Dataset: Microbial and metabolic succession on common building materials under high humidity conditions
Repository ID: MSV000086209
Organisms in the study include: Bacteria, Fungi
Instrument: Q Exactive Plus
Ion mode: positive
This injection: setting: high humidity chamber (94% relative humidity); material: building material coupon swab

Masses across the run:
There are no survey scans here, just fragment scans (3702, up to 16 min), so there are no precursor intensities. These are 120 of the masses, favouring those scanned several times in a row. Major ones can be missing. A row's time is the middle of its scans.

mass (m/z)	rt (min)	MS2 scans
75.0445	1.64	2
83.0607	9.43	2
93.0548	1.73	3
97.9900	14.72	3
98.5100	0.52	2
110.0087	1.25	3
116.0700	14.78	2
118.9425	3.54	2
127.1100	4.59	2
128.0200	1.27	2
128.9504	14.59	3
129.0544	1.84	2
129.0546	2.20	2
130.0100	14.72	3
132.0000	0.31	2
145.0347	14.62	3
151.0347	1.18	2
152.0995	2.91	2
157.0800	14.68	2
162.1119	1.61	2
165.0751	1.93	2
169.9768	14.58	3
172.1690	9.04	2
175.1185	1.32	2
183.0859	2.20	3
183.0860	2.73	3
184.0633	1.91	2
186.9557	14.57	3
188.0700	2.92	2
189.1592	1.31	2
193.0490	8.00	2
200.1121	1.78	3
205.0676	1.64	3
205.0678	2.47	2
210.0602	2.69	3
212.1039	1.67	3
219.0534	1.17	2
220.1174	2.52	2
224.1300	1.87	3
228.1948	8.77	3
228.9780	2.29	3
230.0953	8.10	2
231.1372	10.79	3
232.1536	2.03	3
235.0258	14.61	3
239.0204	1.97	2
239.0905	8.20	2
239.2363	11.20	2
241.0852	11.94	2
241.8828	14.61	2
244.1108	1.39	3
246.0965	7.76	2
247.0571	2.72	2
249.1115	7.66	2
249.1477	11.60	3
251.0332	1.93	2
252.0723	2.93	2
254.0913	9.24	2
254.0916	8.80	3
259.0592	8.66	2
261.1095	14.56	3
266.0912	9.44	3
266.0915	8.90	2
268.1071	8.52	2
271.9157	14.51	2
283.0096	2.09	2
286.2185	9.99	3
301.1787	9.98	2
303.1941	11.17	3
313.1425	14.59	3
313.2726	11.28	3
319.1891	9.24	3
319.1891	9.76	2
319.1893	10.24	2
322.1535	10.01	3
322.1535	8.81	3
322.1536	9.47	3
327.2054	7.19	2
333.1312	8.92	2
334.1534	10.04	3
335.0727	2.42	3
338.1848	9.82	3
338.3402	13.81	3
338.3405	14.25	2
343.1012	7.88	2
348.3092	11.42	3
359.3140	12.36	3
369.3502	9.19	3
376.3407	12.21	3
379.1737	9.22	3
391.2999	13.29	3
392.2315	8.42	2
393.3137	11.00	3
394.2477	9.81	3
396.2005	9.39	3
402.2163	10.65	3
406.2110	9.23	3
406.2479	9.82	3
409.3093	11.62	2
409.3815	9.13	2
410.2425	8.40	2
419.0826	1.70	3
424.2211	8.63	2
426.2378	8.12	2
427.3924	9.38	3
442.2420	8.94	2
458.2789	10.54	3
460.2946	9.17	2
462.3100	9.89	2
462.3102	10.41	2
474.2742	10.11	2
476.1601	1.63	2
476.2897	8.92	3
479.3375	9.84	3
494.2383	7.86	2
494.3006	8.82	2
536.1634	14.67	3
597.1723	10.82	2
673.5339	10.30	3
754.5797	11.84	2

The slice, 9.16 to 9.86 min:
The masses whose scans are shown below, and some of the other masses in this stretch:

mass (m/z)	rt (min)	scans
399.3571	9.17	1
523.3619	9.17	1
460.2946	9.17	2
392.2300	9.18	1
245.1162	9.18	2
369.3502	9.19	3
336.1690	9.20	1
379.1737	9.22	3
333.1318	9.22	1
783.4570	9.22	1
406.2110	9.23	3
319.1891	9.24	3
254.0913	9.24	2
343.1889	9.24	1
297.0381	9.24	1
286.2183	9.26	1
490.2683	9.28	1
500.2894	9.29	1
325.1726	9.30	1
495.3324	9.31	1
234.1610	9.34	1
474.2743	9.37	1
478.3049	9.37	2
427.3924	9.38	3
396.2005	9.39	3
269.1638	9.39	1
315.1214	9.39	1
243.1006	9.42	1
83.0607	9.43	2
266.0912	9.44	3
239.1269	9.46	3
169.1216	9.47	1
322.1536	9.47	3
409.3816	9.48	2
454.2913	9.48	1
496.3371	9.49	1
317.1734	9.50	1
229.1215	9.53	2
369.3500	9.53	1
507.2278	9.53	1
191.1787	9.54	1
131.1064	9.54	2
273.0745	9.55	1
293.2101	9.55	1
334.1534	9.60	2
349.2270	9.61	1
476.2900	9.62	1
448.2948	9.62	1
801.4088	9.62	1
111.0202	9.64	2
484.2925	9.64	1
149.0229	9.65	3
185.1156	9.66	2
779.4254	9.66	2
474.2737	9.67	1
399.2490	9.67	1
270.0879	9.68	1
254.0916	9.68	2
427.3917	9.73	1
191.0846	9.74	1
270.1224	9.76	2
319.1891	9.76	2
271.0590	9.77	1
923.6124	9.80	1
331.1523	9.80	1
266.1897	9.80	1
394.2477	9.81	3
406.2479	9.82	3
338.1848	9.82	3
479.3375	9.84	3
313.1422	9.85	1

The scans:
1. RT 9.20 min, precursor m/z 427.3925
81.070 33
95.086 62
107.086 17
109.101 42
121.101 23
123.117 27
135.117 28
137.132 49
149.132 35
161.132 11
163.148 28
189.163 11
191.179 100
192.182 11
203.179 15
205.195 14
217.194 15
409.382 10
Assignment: Ion C30H51O+, likely [M+H]+ of C30H50O; structure open.
Peaks:
- 409.382 = C30H49+ (loss of H2O)
- 217.194 = C16H25+
- 205.195 = C15H25+
- 203.179 = C15H23+
- 191.179 = C14H23+
- 189.163 = C14H21+
- 163.148 = C12H19+
- 161.132 = C12H17+
- 149.132 = C11H17+
- 137.132 = C10H17+
- 135.117 = C10H15+
- 123.117 = C9H15+
- 121.101 = C9H13+
- 109.101 = C8H13+
- 107.086 = C8H11+
- 95.086 = C7H11+
- 81.070 = C6H9+
Ranked candidates for C30H50O [M+H]+:
- Friedelin, CC1C(=O)CCC2C1(C)CCC1C2(C)CCC2(C)C3CC(C)(C)CCC3(C)CCC12C, p=48%
- Germanicol, CC1(C)C=C2C3CCC4C5(C)CCC(O)C(C)(C)C5CCC4(C)C3(C)CCC2(C)CC1, p=8%
- CC1C(=O)CCC2C1(C)CCC1(C)C3(C)CCC4(C)CCC(C)(C)CC4C3CCC21C, p=5%
- CC1CC(C)(C)CC2C1CCC1(C)C3CCC4(C)C(C)C(=O)CCC4C3(C)CCC21C, p=3%
- something else, p=36%

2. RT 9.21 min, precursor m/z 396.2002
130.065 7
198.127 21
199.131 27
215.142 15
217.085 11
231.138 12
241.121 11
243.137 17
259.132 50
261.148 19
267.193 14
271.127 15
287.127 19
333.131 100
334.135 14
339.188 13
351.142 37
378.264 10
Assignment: Ion formula C20H30NO7+; adduct and structure open.
Peaks:
- 351.142 = C18H23O7+ (loss of C2H7N)
- 333.131 = C18H21O6+
- 287.127 = C17H19O4+
- 261.148 = C16H21O3+ (loss of C4H9NO4)
- 259.132 = C16H19O3+ (loss of C4H11NO4)
- 243.137 = C16H19O2+ (loss of C4H11NO5)
- 231.138 = C15H19O2+ (loss of C5H11NO5)
- 217.085 = C13H13O3+ (loss of C7H17NO4)
- 215.142 = C15H19O+ (loss of C5H11NO6)
- 198.127 = C14H16N+ (loss of C6H14O7)

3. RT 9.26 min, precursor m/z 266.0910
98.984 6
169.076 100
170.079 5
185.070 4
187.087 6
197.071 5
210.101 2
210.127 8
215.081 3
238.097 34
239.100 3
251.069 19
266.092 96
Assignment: Ion formula C15H12N3O2+; adduct and structure open. May be an in-source fragment.
Peaks:
- 266.092 = precursor
- 251.069 = C14H9N3O2+•
- 238.097 = C14H12N3O+ (loss of CO)
- 197.071 = C12H9N2O+ (loss of C3H3NO)
- 185.070 = C11H9N2O+ (loss of C4H3NO)
- 169.076 = C11H9N2+ (loss of C4H3NO2)

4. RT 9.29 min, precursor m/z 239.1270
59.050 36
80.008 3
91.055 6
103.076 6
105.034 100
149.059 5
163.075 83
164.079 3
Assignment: Ion C13H19O4+, likely [M+H]+ of C13H18O4; structure open.
Peaks:
- 163.075 = C10H11O2+ (loss of C3H8O2)
- 149.059 = C9H9O2+ (loss of C4H10O2)
- 105.034 = C7H5O+ (loss of C6H14O3)
- 103.076 = C5H11O2+ (loss of C8H8O2)
- 91.055 = C7H7+ (loss of C6H12O4)
- 59.050 = C3H7O+ (loss of C10H12O3)
Ranked candidates for C13H18O4 [M+H]+:
- 2-[2-(2-methoxyethoxy)ethoxy]-1-phenylethanone, COCCOCCOCC(=O)c1ccccc1, p=14%
- 1-(2-hydroxypropoxy)propan-2-yl benzoate, CC(O)COCC(C)OC(=O)c1ccccc1, p=9%
- something else, p=77%

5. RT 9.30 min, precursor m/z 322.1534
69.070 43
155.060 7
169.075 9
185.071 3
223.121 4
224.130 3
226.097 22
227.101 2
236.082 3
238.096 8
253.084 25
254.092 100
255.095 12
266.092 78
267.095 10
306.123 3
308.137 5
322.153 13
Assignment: Ion formula C19H20N3O2+; adduct and structure open.
Peaks:
- 322.153 = precursor
- 308.137 = C18H18N3O2+ (loss of CH2)
- 266.092 = C15H12N3O2+ (loss of C4H8)
- 254.092 = C14H12N3O2+ (loss of C5H8)
- 253.084 = C14H11N3O2+•
- 238.096 = C14H12N3O+ (loss of C5H8O)
- 226.097 = C13H12N3O+ (loss of C6H8O)
- 169.075 = C11H9N2+ (loss of C8H11NO2)
- 155.060 = C10H7N2+ (loss of C9H13NO2)
- 69.070 = C5H9+

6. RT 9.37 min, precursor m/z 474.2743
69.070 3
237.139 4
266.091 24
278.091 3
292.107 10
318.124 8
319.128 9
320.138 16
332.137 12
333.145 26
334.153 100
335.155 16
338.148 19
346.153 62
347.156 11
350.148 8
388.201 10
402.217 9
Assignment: Ion C29H36N3O3+, likely [M+H]+ of C29H35N3O3; structure open.
Peaks:
- 402.217 = C25H28N3O2+ (loss of C4H8O)
- 388.201 = C24H26N3O2+ (loss of C5H10O)
- 350.148 = C20H20N3O3+ (loss of C9H16)
- 346.153 = C21H20N3O2+ (loss of C8H16O)
- 338.148 = C19H20N3O3+ (loss of C10H16)
- 334.153 = C20H20N3O2+ (loss of C9H16O)
- 333.145 = C20H19N3O2+•
- 332.137 = C20H18N3O2+ (loss of C9H18O)
- 320.138 = C19H18N3O2+ (loss of C10H18O)
- 318.124 = C19H16N3O2+ (loss of C10H20O)
- 292.107 = C17H14N3O2+ (loss of C12H22O)
- 266.091 = C15H12N3O2+

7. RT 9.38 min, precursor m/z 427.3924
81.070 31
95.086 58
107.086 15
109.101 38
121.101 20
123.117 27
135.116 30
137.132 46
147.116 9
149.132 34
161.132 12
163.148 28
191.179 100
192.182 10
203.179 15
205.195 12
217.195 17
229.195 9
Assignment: Ion C30H51O+, likely [M+H]+ of C30H50O; structure open.
Peaks:
- 229.195 = C17H25+ (loss of C13H26O)
- 217.195 = C16H25+
- 205.195 = C15H25+
- 203.179 = C15H23+
- 191.179 = C14H23+
- 163.148 = C12H19+
- 161.132 = C12H17+
- 149.132 = C11H17+
- 147.116 = C11H15+
- 137.132 = C10H17+
- 135.116 = C10H15+
- 123.117 = C9H15+
- 121.101 = C9H13+
- 109.101 = C8H13+
- 107.086 = C8H11+
- 95.086 = C7H11+
- 81.070 = C6H9+
Ranked candidates for C30H50O [M+H]+:
- Friedelin, CC1C(=O)CCC2C1(C)CCC1C2(C)CCC2(C)C3CC(C)(C)CCC3(C)CCC12C, p=48%
- Germanicol, CC1(C)C=C2C3CCC4C5(C)CCC(O)C(C)(C)C5CCC4(C)C3(C)CCC2(C)CC1, p=8%
- CC1C(=O)CCC2C1(C)CCC1(C)C3(C)CCC4(C)CCC(C)(C)CC4C3CCC21C, p=5%
- CC1CC(C)(C)CC2C1CCC1(C)C3CCC4(C)C(C)C(=O)CCC4C3(C)CCC21C, p=3%
- something else, p=36%

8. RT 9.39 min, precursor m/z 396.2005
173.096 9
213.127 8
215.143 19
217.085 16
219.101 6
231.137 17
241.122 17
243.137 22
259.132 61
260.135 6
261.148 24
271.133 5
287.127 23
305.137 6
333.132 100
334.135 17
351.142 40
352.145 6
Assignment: Ion C20H30NO7+, likely [M+NH4]+ of C20H26O7; structure open.
Peaks:
- 351.142 = C18H23O7+ (loss of C2H7N)
- 333.132 = C18H21O6+
- 305.137 = C17H21O5+ (loss of C3H9NO2)
- 287.127 = C17H19O4+
- 271.133 = C17H19O3+
- 261.148 = C16H21O3+ (loss of C4H9NO4)
- 259.132 = C16H19O3+ (loss of C4H11NO4)
- 243.137 = C16H19O2+ (loss of C4H11NO5)
- 231.137 = C15H19O2+ (loss of C5H11NO5)
- 219.101 = C13H15O3+ (loss of C7H15NO4)
- 217.085 = C13H13O3+ (loss of C7H17NO4)
- 215.143 = C15H19O+ (loss of C5H11NO6)
- 213.127 = C15H17O+ (loss of C5H13NO6)
- 173.096 = C12H13O+

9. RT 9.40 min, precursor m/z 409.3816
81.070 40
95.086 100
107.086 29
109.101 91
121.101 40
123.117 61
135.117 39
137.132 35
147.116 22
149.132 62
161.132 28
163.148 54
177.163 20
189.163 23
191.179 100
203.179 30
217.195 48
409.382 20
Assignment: Ion formula C30H49+; adduct and structure open.
Peaks:
- 409.382 = precursor
- 217.195 = C16H25+ (loss of C14H24)
- 203.179 = C15H23+
- 191.179 = C14H23+
- 189.163 = C14H21+
- 177.163 = C13H21+
- 163.148 = C12H19+
- 161.132 = C12H17+
- 149.132 = C11H17+
- 147.116 = C11H15+
- 137.132 = C10H17+
- 135.117 = C10H15+
- 123.117 = C9H15+
- 121.101 = C9H13+
- 109.101 = C8H13+
- 107.086 = C8H11+
- 95.086 = C7H11+
- 81.070 = C6H9+

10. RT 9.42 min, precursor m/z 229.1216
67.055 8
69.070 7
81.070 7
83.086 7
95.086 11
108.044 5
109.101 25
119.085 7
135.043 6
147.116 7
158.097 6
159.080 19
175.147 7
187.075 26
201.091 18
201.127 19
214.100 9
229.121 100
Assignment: Ion formula C15H17O2+; adduct and structure open.
Peaks:
- 229.121 = precursor
- 214.100 = C14H14O2+•
- 201.127 = C14H17O+ (loss of CO)
- 201.091 = C13H13O2+ (loss of C2H4)
- 187.075 = C12H11O2+ (loss of C3H6)
- 159.080 = C11H11O+ (loss of C4H6O)
- 147.116 = C11H15+ (loss of C4H2O2)
- 119.085 = C9H11+ (loss of C6H6O2)
- 109.101 = C8H13+ (loss of C7H4O2)
- 95.086 = C7H11+ (loss of C8H6O2)
- 83.086 = C6H11+ (loss of C9H6O2)
- 81.070 = C6H9+ (loss of C9H8O2)
- 69.070 = C5H9+ (loss of C10H8O2)
- 67.055 = C5H7+ (loss of C10H10O2)

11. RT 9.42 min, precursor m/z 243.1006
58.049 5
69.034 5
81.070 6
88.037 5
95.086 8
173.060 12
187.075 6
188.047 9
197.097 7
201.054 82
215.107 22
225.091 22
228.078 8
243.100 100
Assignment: Ion formula C15H15O3+; adduct and structure open.
Peaks:
- 243.100 = precursor
- 225.091 = C15H13O2+ (loss of H2O)
- 215.107 = C14H15O2+ (loss of CO)
- 201.054 = C12H9O3+ (loss of C3H6)
- 188.047 = C11H8O3+•
- 187.075 = C12H11O2+ (loss of C3H4O)
- 173.060 = C11H9O2+ (loss of C4H6O)
- 95.086 = C7H11+ (loss of C8H4O3)
- 81.070 = C6H9+ (loss of C9H6O3)
- 69.034 = C4H5O+ (loss of C11H10O2)

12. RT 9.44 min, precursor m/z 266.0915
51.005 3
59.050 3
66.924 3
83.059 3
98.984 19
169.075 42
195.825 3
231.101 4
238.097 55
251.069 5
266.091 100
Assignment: Ion formula C15H12N3O2+; adduct and structure open. May be an in-source fragment.
Peaks:
- 266.091 = precursor
- 238.097 = C14H12N3O+ (loss of CO)
- 169.075 = C11H9N2+ (loss of C4H3NO2)

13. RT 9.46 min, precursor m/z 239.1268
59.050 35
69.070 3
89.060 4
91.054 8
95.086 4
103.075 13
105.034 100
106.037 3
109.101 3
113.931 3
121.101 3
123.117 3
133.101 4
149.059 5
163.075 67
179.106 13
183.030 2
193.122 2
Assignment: Ion formula C13H19O4+; adduct and structure open.
Peaks:
- 179.106 = C11H15O2+ (loss of C2H4O2)
- 163.075 = C10H11O2+ (loss of C3H8O2)
- 149.059 = C9H9O2+ (loss of C4H10O2)
- 133.101 = C10H13+ (loss of C3H6O4)
- 105.034 = C7H5O+ (loss of C6H14O3)
- 103.075 = C5H11O2+ (loss of C8H8O2)
- 95.086 = C7H11+ (loss of C6H8O4)
- 91.054 = C7H7+ (loss of C6H12O4)
- 59.050 = C3H7O+ (loss of C10H12O3)

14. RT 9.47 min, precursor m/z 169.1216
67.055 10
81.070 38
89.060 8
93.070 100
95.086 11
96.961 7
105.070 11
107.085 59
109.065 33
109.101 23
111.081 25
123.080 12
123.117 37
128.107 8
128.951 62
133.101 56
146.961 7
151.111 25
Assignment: Ion C10H17O2+, likely [M+H]+ of C10H16O2; structure open.
Peaks:
- 151.111 = C10H15O+ (loss of H2O)
- 133.101 = C10H13+ (loss of 2 H2O)
- 123.117 = C9H15+ (loss of CH2O2)
- 123.080 = C8H11O+ (loss of C2H6O)
- 111.081 = C7H11O+ (loss of C3H6O)
- 109.101 = C8H13+ (loss of C2H4O2)
- 109.065 = C7H9O+ (loss of C3H8O)
- 107.085 = C8H11+ (loss of C2H6O2)
- 105.070 = C8H9+
- 95.086 = C7H11+ (loss of C3H6O2)
- 93.070 = C7H9+ (loss of C3H8O2)
- 81.070 = C6H9+ (loss of C4H8O2)
- 67.055 = C5H7+ (loss of C5H10O2)

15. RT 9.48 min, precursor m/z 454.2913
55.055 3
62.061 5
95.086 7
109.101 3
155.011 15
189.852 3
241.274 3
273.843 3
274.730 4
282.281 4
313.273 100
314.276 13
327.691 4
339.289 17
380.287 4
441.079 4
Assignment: [M+H]+ of LPE 16:0, C21H44NO7P (rule-based lipid annotation).
Peaks:
- 313.273 = C19H37O3+ (loss of C2H8NO4P)
- 155.011 = C3H8O5P+
- 95.086 = C7H11+
- 62.061 = C2H8NO+

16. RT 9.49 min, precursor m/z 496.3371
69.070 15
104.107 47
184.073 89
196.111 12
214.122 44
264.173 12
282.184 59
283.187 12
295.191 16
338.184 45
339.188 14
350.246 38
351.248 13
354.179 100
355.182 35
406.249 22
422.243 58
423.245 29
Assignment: lysophosphatidylcholine; LPC 16:0; C24H50NO7P; [M+H]+. Branching and the place of the chain on the backbone are not determined.
Peaks:
- 350.246 = C17H37NO4P+ (loss of C7H14O3)
- 214.122 = C14H16NO+
- 196.111 = C14H14N+
- 184.073 = C5H15NO4P+
- 104.107 = C5H14NO+
- 69.070 = C5H9+

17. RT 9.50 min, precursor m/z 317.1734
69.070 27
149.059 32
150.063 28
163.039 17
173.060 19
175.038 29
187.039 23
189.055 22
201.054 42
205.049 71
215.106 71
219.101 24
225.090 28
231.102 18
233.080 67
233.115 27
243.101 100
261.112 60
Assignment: Ion C19H25O4+, likely [M+H]+ of C19H24O4; structure open.
Peaks:
- 261.112 = C15H17O4+ (loss of C4H8)
- 243.101 = C15H15O3+ (loss of C4H10O)
- 233.080 = C13H13O4+ (loss of C6H12)
- 231.102 = C14H15O3+ (loss of C5H10O)
- 219.101 = C13H15O3+ (loss of C6H10O)
- 215.106 = C14H15O2+ (loss of C5H10O2)
- 205.049 = C11H9O4+ (loss of C8H16)
- 201.054 = C12H9O3+ (loss of C7H16O)
- 189.055 = C11H9O3+ (loss of C8H16O)
- 187.039 = C11H7O3+ (loss of C8H18O)
- 175.038 = C10H7O3+ (loss of C9H18O)
- 173.060 = C11H9O2+ (loss of C8H16O2)
- 163.039 = C9H7O3+ (loss of C10H18O)
- 149.059 = C9H9O2+ (loss of C10H16O2)
- 69.070 = C5H9+

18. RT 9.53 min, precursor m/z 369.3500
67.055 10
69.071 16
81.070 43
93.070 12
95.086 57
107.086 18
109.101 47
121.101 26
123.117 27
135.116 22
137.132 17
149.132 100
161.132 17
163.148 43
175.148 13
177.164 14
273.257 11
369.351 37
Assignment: Ion formula C27H45+; adduct and structure open.
Peaks:
- 369.351 = precursor
- 273.257 = C20H33+ (loss of C7H12)
- 177.164 = C13H21+ (loss of C14H24)
- 175.148 = C13H19+ (loss of C14H26)
- 163.148 = C12H19+
- 161.132 = C12H17+
- 149.132 = C11H17+
- 137.132 = C10H17+
- 135.116 = C10H15+
- 123.117 = C9H15+
- 121.101 = C9H13+
- 109.101 = C8H13+
- 107.086 = C8H11+
- 95.086 = C7H11+
- 93.070 = C7H9+
- 81.070 = C6H9+
- 69.071 = C5H9+
- 67.055 = C5H7+

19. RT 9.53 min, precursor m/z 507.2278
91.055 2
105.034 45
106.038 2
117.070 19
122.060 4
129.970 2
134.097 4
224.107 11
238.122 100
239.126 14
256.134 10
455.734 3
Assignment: Asperphenamate, C32H30N2O4, [M+H]+, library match (level 2). SMILES O=C(NC(COC(=O)C(Cc1ccccc1)NC(=O)c1ccccc1)Cc1ccccc1)c1ccccc1.
Peaks:
- 256.134 = C16H18NO2+
- 238.122 = C16H16NO+ from *CC(Cc1ccccc1)NC(=O)c1ccccc1
- 224.107 = C15H14NO+ from *C(Cc1ccccc1)NC(=O)c1ccccc1
- 134.097 = C9H12N+
- 122.060 = C7H8NO+ from *NC(=O)c1ccccc1
- 117.070 = C9H9+
- 105.034 = C7H5O+ benzoyl

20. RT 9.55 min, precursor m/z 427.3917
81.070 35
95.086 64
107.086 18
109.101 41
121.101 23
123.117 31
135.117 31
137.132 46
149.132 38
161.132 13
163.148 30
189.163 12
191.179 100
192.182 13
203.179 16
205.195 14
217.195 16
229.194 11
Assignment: Ion C30H51O+, likely [M+H]+ of C30H50O; structure open.
Peaks:
- 229.194 = C17H25+ (loss of C13H26O)
- 217.195 = C16H25+
- 205.195 = C15H25+
- 203.179 = C15H23+
- 191.179 = C14H23+
- 189.163 = C14H21+
- 163.148 = C12H19+
- 161.132 = C12H17+
- 149.132 = C11H17+
- 137.132 = C10H17+
- 135.117 = C10H15+
- 123.117 = C9H15+
- 121.101 = C9H13+
- 109.101 = C8H13+
- 107.086 = C8H11+
- 95.086 = C7H11+
- 81.070 = C6H9+
Ranked candidates for C30H50O [M+H]+:
- Friedelin, CC1C(=O)CCC2C1(C)CCC1C2(C)CCC2(C)C3CC(C)(C)CCC3(C)CCC12C, p=48%
- Germanicol, CC1(C)C=C2C3CCC4C5(C)CCC(O)C(C)(C)C5CCC4(C)C3(C)CCC2(C)CC1, p=8%
- CC1C(=O)CCC2C1(C)CCC1(C)C3(C)CCC4(C)CCC(C)(C)CC4C3CCC21C, p=5%
- CC1CC(C)(C)CC2C1CCC1(C)C3CCC4(C)C(C)C(=O)CCC4C3(C)CCC21C, p=3%
- something else, p=36%

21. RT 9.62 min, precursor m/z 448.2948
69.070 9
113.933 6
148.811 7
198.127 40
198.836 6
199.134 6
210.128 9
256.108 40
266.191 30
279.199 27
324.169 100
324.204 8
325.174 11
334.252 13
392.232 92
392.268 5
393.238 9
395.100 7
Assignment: Ion C28H38N3O2+, likely [M+H]+ of C28H37N3O2; structure open.
Peaks:
- 392.268 = C25H34N3O+ (loss of C3H4O)
- 392.232 = C24H30N3O2+ (loss of C4H8)
- 334.252 = C24H32N+ (loss of C4H6N2O2)
- 324.169 = C19H22N3O2+ (loss of C9H16)
- 279.199 = C20H25N+•
- 266.191 = C19H24N+ (loss of C9H14N2O2)
- 256.108 = C14H14N3O2+ (loss of C14H24)
- 210.128 = C15H16N+
- 198.127 = C14H16N+
- 69.070 = C5H9+

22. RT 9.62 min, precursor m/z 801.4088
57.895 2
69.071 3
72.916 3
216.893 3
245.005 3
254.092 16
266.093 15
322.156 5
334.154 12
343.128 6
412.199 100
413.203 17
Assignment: Best ion formula, uncertain: C48H54N6NaO4+. This ion alone may not settle the call.

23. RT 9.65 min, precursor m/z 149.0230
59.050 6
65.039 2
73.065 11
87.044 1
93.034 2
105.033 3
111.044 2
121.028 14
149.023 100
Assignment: Ion formula C8H5O3+; adduct and structure open.
Peaks:
- 149.023 = precursor
- 121.028 = C7H5O2+ (loss of CO)
- 105.033 = C7H5O+ (loss of CO2)
- 93.034 = C6H5O+ (loss of C2O2)
- 65.039 = C5H5+ (loss of C3O3)

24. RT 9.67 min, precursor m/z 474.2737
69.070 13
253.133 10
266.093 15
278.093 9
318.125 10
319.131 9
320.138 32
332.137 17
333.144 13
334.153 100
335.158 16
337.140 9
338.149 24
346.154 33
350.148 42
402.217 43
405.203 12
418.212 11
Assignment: Ion C29H36N3O3+, likely [M+H]+ of C29H35N3O3; structure open.
Peaks:
- 418.212 = C25H28N3O3+ (loss of C4H8)
- 405.203 = C24H27N3O3+•
- 402.217 = C25H28N3O2+ (loss of C4H8O)
- 350.148 = C20H20N3O3+ (loss of C9H16)
- 346.154 = C21H20N3O2+ (loss of C8H16O)
- 338.149 = C19H20N3O3+ (loss of C10H16)
- 334.153 = C20H20N3O2+ (loss of C9H16O)
- 320.138 = C19H18N3O2+ (loss of C10H18O)
- 278.093 = C16H12N3O2+ (loss of C13H24O)
- 266.093 = C15H12N3O2+
- 253.133 = C16H17N2O+
- 69.070 = C5H9+

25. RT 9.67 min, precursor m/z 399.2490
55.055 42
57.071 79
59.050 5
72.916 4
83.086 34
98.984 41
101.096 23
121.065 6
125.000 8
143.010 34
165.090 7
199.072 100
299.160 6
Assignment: C18H39O7P, seen as [M+H]+; assigned to Tri(butoxyethyl)phosphate, CCCCOCCOP(=O)(OCCOCCCC)OCCOCCCC.
Peaks:
- 299.160 = C12H28O6P+ from *OP(=O)(OCCOCCCC)OCCOCCCC
- 199.072 = C6H16O5P+
- 165.090 = C10H13O2+
- 143.010 = C2H8O5P+
- 125.000 = C2H6O4P+
- 121.065 = C8H9O+
- 101.096 = C6H13O+ from *CCOCCCC
- 98.984 = H4O4P+
- 83.086 = C6H11+
- 59.050 = C3H7O+
- 57.071 = C4H9+ from *CCCC
- 55.055 = C4H7+
Ranked candidates for C18H39O7P [M+H]+:
- Tri(butoxyethyl)phosphate, CCCCOCCOP(=O)(OCCOCCCC)OCCOCCCC, p=97%
- something else, p=3%

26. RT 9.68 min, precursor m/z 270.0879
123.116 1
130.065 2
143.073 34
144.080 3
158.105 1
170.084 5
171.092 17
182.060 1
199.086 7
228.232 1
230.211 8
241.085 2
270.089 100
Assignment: By mass alone: 171.092 C11H11N2+, 144.080 C10H10N+, 130.065 C9H8N+. Tentative formulas, best first: C14H12N3O3+ 0.19.

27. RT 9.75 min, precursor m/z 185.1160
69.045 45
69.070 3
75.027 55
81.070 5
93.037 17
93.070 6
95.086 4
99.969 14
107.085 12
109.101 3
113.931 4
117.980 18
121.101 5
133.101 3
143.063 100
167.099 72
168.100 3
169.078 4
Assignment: Best ion formula, uncertain: C10H17O3+. This spectrum alone may not be enough to confirm it. Some main peaks are unassigned, so the spectrum may be mixed.

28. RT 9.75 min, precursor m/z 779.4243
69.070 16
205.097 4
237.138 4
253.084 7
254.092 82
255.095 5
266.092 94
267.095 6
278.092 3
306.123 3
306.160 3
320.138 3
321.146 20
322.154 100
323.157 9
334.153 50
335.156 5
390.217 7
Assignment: Ion formula C48H55N6O4+; adduct and structure open.
Peaks:
- 390.217 = C24H28N3O2+
- 321.146 = C17H17N6O+
- 266.092 = C15H12N3O2+
- 254.092 = C14H12N3O2+
- 205.097 = C11H13N2O2+
- 69.070 = C5H9+
Ranked candidates for C24H27N3O2 [2M+H]+:
- C=CC(C)(C)c1[nH]c2cc(CC=C(C)C)ccc2c1C=c1nc(O)c(=C)nc1O, p=21%
- C=CC(C)(C)c1[nH]c2ccc(CC=C(C)C)cc2c1C=c1nc(O)c(=C)[nH]c1=O, p=7%
- C=CC(C)(C)c1[nH]c2c(CC=C(C)C)cccc2c1C=c1nc(O)c(=C)[nH]c1=O, p=6%
- something else, p=66%

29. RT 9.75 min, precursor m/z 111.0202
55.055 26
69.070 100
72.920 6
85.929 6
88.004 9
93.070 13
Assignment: Best ion formula, uncertain: C4H8KO+. This ion alone may not settle the call.

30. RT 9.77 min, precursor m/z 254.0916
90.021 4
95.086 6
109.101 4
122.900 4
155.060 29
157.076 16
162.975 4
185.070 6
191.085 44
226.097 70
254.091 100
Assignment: Ion C14H12N3O2+, likely [M+H]+ of C14H11N3O2; structure open.
Peaks:
- 254.091 = precursor
- 226.097 = C13H12N3O+ (loss of CO)
- 185.070 = C11H9N2O+ (loss of C3H3NO)
- 157.076 = C10H9N2+ (loss of C4H3NO2)
- 155.060 = C10H7N2+ (loss of C4H5NO2)
Ranked candidates for C14H11N3O2 [M+H]+:
- Cc1nc(O)c(C=C2C=Nc3ccccc32)[nH]c1=O (in silico), p=23%
- something else, p=77%

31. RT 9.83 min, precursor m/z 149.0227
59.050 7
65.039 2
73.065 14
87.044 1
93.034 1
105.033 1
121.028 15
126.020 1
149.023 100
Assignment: Ion formula C8H5O3+; adduct and structure open. May be an in-source fragment.

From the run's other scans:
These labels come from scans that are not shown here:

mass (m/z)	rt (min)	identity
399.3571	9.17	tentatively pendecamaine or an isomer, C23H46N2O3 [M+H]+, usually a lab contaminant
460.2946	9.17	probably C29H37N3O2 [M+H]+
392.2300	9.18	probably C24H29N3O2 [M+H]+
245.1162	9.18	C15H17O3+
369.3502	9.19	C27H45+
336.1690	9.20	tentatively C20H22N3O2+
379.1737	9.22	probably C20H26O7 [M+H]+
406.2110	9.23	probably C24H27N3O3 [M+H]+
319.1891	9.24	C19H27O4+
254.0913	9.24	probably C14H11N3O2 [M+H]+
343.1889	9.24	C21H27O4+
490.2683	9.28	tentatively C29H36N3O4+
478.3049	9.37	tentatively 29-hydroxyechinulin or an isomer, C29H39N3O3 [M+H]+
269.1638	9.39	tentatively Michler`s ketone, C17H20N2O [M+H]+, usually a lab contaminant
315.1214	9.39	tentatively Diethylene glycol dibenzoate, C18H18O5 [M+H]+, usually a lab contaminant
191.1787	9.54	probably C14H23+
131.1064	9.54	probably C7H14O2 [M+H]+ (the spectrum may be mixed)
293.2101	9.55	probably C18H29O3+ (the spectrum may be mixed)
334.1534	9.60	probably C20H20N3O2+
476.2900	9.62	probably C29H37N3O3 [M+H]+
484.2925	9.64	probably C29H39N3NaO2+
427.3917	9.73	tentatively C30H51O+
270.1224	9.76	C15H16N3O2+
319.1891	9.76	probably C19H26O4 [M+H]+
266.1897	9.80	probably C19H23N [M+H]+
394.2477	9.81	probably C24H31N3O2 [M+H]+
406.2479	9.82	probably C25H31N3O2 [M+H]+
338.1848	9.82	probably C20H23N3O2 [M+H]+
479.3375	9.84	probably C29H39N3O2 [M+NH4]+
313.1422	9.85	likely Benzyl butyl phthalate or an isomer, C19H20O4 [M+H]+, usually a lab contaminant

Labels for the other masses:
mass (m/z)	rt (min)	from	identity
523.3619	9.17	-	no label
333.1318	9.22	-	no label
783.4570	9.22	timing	probably [2M+H]+ of the molecule that gives 392.2300 (C24H29N3O2)
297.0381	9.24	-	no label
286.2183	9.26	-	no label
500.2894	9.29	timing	probably [M+Na]+ of the molecule that gives 478.3049 (tentatively 29-hydroxyechinulin or an isomer)
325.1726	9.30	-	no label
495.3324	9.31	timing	probably [M+NH4]+ of the molecule that gives 478.3049 (tentatively 29-hydroxyechinulin or an isomer)
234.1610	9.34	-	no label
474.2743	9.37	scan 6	probably C29H35N3O3 [M+H]+
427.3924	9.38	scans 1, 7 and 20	probably C30H50O [M+H]+
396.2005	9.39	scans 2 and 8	probably C20H26O7 [M+NH4]+
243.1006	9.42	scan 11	C15H15O3+
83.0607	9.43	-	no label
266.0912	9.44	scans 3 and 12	C15H12N3O2+
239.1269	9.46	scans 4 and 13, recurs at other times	probably C13H18O4 [M+H]+ (perhaps background, or a peak's tail)
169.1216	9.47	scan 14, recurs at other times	probably C10H16O2 [M+H]+ (perhaps background, or a peak's tail)
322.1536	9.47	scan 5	C19H20N3O2+
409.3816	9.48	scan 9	C30H49+
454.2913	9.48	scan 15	LPE 16:0, C21H44NO7P [M+H]+
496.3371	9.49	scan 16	LPC 16:0, C24H50NO7P [M+H]+
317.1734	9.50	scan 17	probably C19H24O4 [M+H]+
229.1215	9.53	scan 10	C15H17O2+
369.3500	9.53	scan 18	C27H45+
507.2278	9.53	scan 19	putatively Asperphenamate, C32H30N2O4 [M+H]+
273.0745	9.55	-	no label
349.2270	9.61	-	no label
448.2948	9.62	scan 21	probably C28H37N3O2 [M+H]+
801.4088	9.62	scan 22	tentatively C48H54N6NaO4+
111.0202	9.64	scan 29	tentatively C4H8KO+
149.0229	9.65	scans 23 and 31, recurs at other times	C8H5O3+ (perhaps background, or a peak's tail)
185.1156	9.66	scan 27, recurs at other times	tentatively C10H17O3+ (the spectrum may be mixed) (perhaps background, or a peak's tail)
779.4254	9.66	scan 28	C48H55N6O4+
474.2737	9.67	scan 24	probably C29H35N3O3 [M+H]+
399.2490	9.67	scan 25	Tri(butoxyethyl)phosphate, C18H39O7P [M+H]+, usually a lab contaminant
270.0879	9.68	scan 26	no label
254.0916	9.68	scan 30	probably C14H11N3O2 [M+H]+
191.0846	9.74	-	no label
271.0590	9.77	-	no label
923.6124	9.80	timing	probably [2M+H]+ of the molecule that gives 479.3375 (C29H39N3O2)
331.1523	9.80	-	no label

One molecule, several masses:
- At 9.18 min, 2 masses probably come from one molecule, C24H29N3O2: 392.2300 [M+H]+ and 783.4570 [2M+H]+.
- At 9.37 min, 3 masses probably come from one molecule, tentatively 29-hydroxyechinulin or an isomer (C29H39N3O3): 478.3049 [M+H]+, 500.2894 [M+Na]+ and 495.3324 [M+NH4]+.
- At 9.84 min, 2 masses probably come from one molecule, C29H39N3O2: 479.3375 [M+NH4]+ and 923.6124 [2M+H]+.